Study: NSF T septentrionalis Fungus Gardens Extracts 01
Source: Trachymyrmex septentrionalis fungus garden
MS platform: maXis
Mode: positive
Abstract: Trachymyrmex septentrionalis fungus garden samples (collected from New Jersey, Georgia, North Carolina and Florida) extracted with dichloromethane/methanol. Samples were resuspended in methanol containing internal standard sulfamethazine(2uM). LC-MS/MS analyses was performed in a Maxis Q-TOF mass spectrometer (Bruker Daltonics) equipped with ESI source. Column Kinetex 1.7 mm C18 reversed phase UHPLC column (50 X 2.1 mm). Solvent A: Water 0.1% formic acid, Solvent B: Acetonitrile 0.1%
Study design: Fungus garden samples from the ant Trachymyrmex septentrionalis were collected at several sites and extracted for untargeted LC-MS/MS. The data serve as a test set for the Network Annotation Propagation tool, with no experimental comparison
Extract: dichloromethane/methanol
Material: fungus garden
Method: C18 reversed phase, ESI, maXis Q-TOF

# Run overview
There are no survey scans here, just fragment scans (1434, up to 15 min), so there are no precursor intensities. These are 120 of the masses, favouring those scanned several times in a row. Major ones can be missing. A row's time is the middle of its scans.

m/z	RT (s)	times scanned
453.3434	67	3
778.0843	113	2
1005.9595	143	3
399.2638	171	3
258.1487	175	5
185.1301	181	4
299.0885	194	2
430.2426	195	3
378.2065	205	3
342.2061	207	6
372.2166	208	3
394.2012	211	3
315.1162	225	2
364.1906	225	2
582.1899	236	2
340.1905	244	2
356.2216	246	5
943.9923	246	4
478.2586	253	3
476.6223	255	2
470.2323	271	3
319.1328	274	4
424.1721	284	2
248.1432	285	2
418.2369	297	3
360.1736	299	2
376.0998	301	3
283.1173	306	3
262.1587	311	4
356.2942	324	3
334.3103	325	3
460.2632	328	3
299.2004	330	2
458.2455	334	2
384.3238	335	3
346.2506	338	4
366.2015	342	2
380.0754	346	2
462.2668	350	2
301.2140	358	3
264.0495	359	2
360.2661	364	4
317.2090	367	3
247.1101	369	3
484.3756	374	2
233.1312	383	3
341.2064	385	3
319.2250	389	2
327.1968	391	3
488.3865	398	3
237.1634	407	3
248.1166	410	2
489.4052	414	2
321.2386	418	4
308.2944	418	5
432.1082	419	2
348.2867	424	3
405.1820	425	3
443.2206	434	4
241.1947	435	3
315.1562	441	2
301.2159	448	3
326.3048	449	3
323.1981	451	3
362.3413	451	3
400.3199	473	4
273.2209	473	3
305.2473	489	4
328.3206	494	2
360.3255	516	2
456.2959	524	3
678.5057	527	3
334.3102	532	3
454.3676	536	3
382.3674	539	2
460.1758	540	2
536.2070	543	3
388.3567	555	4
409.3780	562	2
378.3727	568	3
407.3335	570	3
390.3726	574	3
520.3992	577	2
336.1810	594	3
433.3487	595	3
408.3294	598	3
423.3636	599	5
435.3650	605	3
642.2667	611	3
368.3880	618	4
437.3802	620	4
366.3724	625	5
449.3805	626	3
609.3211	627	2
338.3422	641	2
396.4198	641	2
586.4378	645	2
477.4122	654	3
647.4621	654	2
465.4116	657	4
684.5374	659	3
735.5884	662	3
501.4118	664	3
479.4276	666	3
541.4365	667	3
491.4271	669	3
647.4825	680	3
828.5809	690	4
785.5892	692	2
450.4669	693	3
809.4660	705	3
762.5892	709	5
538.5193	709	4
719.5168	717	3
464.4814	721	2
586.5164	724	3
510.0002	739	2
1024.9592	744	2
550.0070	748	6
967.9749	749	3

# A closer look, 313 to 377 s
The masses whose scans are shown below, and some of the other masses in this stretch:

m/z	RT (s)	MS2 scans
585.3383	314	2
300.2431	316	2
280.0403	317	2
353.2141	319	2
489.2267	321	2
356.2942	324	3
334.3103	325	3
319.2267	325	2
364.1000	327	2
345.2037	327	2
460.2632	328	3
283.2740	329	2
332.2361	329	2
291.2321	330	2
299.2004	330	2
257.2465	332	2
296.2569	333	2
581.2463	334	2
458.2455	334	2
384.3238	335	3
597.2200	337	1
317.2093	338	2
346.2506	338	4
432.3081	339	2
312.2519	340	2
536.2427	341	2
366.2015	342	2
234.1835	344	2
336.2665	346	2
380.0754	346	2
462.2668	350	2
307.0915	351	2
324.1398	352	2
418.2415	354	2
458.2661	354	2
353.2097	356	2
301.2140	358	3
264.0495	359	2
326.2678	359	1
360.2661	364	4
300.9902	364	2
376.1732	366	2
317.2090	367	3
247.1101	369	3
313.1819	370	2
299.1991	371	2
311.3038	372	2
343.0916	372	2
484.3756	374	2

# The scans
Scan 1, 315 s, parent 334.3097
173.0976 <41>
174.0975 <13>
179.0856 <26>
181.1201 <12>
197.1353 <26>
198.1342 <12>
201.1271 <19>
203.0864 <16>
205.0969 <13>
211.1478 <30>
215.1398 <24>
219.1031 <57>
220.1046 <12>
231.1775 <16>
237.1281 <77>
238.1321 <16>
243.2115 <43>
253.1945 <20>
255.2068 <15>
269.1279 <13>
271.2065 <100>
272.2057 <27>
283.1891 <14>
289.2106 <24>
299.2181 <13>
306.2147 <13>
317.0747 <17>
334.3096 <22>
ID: Tentative composition C22H40NO+. A better scan would help confirm this. Some main peaks are unassigned, so the spectrum may be mixed.

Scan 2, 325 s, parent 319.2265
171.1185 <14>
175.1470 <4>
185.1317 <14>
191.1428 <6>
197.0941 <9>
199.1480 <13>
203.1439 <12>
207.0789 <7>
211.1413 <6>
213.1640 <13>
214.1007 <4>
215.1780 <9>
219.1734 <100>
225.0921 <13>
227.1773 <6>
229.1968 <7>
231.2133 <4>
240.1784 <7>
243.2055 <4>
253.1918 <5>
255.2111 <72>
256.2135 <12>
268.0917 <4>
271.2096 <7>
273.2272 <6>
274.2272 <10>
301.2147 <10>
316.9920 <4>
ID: The ion is C20H31O3+. Confidence 0.99.
Assigned peaks:
- 185.1317 C14H17+ loss of C6H14O3
- 191.1428 C13H19O+ loss of C7H12O2
- 199.1480 C15H19+ loss of C5H12O3
- 213.1640 C16H21+ loss of C4H10O3
- 219.1734 C15H23O+ loss of C5H8O2
- 255.2111 C19H27+ loss of CH2O2 + H2O
- 301.2147 C20H29O2+ loss of H2O

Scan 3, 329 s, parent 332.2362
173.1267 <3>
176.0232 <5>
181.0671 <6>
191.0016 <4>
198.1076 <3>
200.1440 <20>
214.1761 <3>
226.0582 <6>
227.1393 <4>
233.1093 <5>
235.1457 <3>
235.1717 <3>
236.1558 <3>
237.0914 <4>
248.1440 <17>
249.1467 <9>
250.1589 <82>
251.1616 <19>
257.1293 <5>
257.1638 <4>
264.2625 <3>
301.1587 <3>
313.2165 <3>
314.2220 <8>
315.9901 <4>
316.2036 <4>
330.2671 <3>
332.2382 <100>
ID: Tentative composition C24H30N+. Confidence 0.59.
Assigned peaks:
- 200.1440 C14H18N+ loss of C10H12
- 248.1440 C18H18N+ loss of C6H12
- 250.1589 C18H20N+ loss of C6H10
- 332.2382 precursor

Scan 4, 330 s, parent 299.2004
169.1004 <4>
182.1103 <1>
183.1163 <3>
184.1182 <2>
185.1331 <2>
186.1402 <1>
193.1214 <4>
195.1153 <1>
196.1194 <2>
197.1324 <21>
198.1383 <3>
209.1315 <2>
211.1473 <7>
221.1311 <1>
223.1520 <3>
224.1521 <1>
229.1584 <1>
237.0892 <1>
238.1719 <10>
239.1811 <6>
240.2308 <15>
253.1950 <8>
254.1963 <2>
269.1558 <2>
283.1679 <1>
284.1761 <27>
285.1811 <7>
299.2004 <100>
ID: The ion is C20H27O2+. Confidence 1.00.
Assigned peaks:
- 169.1004 C13H13+ loss of C7H14O2
- 183.1163 C14H15+ loss of C6H12O2
- 185.1331 C14H17+ loss of C6H10O2
- 193.1214 C12H17O2+ loss of C8H10
- 197.1324 C15H17+ loss of C5H10O2
- 209.1315 C16H17+ loss of C4H10O2
- 211.1473 C16H19+ loss of C4H8O2
- 238.1719 C18H22+•
- 253.1950 C19H25+ loss of CH2O2
- 283.1679 C19H23O2+ loss of CH4
- 284.1761 C19H24O2+•
- 299.2004 precursor

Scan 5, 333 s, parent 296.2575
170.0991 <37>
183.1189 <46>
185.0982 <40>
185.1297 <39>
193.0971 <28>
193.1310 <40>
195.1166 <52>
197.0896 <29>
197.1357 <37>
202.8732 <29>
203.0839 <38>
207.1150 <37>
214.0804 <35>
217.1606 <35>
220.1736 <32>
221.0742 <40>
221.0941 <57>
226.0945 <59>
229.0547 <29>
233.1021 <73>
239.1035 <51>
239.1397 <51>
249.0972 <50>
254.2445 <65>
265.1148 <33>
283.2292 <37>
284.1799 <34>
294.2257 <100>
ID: Tentative composition C18H34NO2+. Some main peaks are unassigned, so the spectrum may be mixed.

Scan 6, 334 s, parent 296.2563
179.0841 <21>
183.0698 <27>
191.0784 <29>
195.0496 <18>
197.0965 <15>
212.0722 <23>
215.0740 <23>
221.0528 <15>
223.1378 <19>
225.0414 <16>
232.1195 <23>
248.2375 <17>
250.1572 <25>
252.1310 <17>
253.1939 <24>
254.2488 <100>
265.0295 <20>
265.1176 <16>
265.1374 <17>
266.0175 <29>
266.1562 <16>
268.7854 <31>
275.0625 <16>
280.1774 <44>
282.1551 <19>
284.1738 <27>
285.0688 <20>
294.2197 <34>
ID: Tentative composition C16H35NNaO2+. Another ion of the same compound would help confirm this. Some main peaks are unassigned, so the spectrum may be mixed.

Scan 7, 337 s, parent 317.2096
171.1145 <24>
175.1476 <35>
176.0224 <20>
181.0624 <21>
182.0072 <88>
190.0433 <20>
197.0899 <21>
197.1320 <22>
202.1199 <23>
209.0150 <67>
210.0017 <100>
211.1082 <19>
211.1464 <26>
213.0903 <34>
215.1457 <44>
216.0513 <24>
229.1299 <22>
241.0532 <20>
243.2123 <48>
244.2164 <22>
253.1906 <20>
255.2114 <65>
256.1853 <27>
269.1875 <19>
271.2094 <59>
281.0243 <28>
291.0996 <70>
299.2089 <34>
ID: Tentative composition C20H29O3+. A better scan would help confirm this. Some main peaks are unassigned, so the spectrum may be mixed.

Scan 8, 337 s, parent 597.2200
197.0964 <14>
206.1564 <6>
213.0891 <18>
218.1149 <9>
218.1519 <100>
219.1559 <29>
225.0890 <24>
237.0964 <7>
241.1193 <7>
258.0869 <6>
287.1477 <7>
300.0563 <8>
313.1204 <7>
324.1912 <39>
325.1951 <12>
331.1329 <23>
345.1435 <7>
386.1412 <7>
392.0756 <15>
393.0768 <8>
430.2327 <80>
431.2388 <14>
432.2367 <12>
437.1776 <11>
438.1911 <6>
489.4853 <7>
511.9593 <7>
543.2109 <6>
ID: C32H32F3N2O6+ fits the precursor's mass; [M+H]+ of C32H31F3N2O6. Structure not assigned.
Assigned peaks:
- 213.0891 C12H12F3+
- 218.1149 C11H15F3N+
- 392.0756 C22H11F3N2O2+•
- 393.0768 C22H14FO6+
- 437.1776 C23H27F2O6+ loss of C9H5FN2
- 438.1911 C25H28NO6+ loss of C7H4F3N

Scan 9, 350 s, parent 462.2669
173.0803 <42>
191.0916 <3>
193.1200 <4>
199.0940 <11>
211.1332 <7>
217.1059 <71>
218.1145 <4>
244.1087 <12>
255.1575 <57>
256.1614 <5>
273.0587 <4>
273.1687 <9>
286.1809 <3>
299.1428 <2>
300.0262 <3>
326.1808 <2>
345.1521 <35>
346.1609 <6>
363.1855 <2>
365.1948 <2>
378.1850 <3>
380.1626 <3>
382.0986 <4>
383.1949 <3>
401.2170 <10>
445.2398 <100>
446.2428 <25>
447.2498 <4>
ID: Neutral losses: NH3 to 445.2398. No confident formula. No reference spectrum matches.

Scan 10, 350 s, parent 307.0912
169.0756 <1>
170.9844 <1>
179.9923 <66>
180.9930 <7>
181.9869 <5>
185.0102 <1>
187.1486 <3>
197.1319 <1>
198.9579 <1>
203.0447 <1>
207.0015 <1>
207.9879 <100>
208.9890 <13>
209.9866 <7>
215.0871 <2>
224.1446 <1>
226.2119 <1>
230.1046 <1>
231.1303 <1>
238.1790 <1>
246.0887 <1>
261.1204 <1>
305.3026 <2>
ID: Candidate ion formulas, none certain: C14H15N2O6+, score 0.15. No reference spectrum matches.

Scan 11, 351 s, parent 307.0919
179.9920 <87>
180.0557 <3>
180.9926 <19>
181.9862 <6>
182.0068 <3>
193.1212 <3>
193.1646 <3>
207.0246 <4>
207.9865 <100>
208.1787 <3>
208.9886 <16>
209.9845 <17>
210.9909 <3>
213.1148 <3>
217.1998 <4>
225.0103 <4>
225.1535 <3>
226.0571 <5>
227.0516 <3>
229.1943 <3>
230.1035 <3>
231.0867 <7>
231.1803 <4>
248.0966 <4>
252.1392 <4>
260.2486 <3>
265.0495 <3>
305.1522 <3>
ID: Candidate ion formulas, none certain: C14H15N2O6+, score 0.42. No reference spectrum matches.

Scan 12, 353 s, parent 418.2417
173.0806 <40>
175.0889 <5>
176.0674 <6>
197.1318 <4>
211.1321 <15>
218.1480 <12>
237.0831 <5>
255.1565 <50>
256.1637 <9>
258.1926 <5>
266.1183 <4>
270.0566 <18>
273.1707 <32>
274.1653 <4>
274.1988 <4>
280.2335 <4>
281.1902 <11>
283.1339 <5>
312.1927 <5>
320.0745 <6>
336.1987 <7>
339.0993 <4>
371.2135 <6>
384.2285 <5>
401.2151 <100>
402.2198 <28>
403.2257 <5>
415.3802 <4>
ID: Tentative composition C20H36NO8+. A better scan would help confirm this. Confidence 0.68.
Assigned peaks:
- 173.0806 C8H13O4+
- 197.1318 C15H17+
- 211.1321 C12H19O3+
- 273.1707 C14H25O5+ loss of C6H11NO3
- 274.1653 C13H24NO5+ loss of C7H12O3
- 401.2151 C20H33O8+ loss of NH3

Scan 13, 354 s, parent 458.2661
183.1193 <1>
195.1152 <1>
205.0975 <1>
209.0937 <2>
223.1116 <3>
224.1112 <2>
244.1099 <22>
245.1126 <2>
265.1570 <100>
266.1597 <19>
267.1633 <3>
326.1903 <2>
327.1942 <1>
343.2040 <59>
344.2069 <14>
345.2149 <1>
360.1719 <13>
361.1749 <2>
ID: Tentative composition C23H41NO6P+. Another ion of the same compound would help confirm this. Confidence 0.83.
Assigned peaks:
- 244.1099 C11H19NO3P+
- 265.1570 C12H26O4P+ loss of C11H15NO2
- 343.2040 C18H32O4P+ loss of C5H9NO2
- 360.1719 C20H27NO3P+

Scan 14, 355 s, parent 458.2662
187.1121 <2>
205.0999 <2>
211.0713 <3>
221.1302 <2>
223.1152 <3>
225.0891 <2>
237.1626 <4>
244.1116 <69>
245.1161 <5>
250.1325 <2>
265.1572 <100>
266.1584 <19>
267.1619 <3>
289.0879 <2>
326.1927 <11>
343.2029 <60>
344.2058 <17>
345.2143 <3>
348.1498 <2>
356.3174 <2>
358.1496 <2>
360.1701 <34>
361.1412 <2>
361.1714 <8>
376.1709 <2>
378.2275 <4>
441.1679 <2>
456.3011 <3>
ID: Tentative composition C23H41NO6P+. Another ion of the same compound would help confirm this. Confidence 0.60.
Assigned peaks:
- 237.1626 C18H21+
- 244.1116 C18H14N+
- 265.1572 C12H26O4P+ loss of C11H15NO2
- 343.2029 C18H32O4P+ loss of C5H9NO2
- 360.1701 C17H29O6P+•

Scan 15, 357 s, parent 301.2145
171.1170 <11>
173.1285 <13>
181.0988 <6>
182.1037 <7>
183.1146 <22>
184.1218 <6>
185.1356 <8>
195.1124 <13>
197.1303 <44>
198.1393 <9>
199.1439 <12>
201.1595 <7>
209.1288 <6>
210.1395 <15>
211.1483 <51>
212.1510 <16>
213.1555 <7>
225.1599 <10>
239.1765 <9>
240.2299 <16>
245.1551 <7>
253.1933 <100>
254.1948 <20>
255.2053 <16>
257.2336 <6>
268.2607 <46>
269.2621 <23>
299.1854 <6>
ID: Tentative composition C20H29O2+. A better scan would help confirm this.

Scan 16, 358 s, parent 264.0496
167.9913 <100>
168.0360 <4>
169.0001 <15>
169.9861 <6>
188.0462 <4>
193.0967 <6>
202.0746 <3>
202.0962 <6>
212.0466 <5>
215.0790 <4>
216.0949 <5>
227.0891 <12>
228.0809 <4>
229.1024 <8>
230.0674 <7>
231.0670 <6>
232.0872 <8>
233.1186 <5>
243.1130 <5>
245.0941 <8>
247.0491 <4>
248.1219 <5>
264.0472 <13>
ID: Tentative composition C13H14NOS2+. A better scan would help confirm this.

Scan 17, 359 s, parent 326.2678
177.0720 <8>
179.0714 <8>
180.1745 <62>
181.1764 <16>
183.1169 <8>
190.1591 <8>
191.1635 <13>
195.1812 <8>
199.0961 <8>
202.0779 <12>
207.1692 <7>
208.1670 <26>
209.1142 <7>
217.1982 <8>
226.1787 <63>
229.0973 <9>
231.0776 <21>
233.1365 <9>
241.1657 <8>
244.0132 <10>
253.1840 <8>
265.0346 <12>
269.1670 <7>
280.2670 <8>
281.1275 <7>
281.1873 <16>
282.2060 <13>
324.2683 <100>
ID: Tentative composition C19H36NO3+.

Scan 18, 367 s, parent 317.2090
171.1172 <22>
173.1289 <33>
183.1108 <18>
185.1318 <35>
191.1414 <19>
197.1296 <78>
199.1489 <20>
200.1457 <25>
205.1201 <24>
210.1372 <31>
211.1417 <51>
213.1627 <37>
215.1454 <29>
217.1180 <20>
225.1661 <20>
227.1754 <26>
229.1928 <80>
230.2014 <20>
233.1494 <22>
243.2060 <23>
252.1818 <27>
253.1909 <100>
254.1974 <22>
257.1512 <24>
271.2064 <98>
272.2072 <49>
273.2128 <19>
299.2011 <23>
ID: The ion is C20H29O3+. A better scan would help confirm this. Some main peaks are unassigned, so the spectrum may be mixed.

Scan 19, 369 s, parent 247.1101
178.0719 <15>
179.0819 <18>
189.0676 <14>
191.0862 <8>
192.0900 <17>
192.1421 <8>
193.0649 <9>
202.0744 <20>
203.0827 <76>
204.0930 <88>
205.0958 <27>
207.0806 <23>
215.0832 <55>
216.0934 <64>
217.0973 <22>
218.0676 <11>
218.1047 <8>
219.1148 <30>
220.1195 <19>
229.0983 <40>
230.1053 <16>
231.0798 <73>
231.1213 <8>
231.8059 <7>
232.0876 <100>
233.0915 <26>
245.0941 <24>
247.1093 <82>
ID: Neutral losses: CO to 219.1148, CH4O to 215.0832. No confident formula. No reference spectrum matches.

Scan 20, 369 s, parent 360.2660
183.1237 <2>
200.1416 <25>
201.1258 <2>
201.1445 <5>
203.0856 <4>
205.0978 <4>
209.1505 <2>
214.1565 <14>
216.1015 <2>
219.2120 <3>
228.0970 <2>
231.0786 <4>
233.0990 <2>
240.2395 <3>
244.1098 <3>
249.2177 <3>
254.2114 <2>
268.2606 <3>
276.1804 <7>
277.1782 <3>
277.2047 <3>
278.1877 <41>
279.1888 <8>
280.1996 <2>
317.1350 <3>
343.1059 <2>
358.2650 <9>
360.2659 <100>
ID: Tentative composition C21H39KNO+. Another ion of the same compound would help confirm this.

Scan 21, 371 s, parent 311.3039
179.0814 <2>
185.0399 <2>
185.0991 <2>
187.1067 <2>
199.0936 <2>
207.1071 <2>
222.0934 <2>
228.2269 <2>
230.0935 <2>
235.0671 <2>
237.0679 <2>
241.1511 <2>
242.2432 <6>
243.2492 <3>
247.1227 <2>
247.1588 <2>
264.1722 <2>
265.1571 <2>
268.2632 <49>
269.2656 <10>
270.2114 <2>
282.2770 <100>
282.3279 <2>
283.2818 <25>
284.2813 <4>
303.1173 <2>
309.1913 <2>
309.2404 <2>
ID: Tentative composition C19H39N2O+. Another ion of the same compound would help confirm this.

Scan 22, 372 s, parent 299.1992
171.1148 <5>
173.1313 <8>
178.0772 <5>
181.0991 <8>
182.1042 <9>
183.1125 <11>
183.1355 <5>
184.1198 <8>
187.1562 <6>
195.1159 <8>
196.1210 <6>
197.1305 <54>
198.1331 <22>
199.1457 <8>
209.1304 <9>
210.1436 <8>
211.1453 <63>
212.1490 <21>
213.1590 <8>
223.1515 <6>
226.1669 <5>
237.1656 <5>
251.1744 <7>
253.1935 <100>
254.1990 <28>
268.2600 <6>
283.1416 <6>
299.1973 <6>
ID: Tentative composition C20H27O2+. A better scan would help confirm this. Some main peaks are unassigned, so the spectrum may be mixed.

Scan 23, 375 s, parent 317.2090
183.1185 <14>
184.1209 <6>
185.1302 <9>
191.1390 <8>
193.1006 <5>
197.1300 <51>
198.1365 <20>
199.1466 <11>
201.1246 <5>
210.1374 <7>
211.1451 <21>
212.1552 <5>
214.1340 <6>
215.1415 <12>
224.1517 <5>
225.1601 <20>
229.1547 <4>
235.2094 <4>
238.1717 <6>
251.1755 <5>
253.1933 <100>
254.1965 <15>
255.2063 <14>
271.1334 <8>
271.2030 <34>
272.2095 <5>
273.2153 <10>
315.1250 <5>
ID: The ion is C18H30NaO3+. Confidence 1.00.
Assigned peaks:
- 201.1246 C12H18NaO+ loss of C6H12O2
- 215.1415 C13H20NaO+ loss of C5H10O2
- 271.2030 C17H28NaO+ loss of CH2O2

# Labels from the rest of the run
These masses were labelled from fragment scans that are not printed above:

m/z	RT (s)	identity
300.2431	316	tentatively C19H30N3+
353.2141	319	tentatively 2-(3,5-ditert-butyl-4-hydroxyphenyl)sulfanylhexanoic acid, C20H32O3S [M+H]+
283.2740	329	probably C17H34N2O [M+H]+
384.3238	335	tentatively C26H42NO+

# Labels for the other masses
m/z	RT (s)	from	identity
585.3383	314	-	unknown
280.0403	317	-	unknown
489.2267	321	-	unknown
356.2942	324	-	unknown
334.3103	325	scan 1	tentatively C22H40NO+ (the spectrum may be mixed)
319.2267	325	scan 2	C20H31O3+
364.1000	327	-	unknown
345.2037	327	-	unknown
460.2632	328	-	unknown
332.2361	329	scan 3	tentatively C24H30N+
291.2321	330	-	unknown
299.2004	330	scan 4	C20H27O2+
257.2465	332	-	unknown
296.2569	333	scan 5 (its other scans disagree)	tentatively C18H34NO2+ (the spectrum may be mixed)
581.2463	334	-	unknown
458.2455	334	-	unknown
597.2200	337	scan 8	probably C32H31F3N2O6 [M+H]+
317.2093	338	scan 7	tentatively C20H29O3+ (the spectrum may be mixed)
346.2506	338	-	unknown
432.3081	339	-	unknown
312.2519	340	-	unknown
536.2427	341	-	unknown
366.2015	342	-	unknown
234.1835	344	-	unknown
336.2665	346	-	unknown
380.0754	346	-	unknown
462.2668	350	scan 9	unknown
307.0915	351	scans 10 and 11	unknown
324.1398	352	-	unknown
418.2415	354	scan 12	tentatively C20H36NO8+
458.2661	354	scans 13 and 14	tentatively C23H41NO6P+
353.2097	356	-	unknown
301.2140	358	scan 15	tentatively C20H29O2+
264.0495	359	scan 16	tentatively C13H14NOS2+
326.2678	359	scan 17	tentatively C19H36NO3+
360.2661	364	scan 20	tentatively C21H39KNO+
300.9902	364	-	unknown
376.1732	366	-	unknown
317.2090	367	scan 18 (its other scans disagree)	probably C20H29O3+ (the spectrum may be mixed)
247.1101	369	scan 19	unknown
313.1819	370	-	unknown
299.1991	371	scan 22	tentatively C20H27O2+ (the spectrum may be mixed)
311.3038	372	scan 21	tentatively C19H39N2O+
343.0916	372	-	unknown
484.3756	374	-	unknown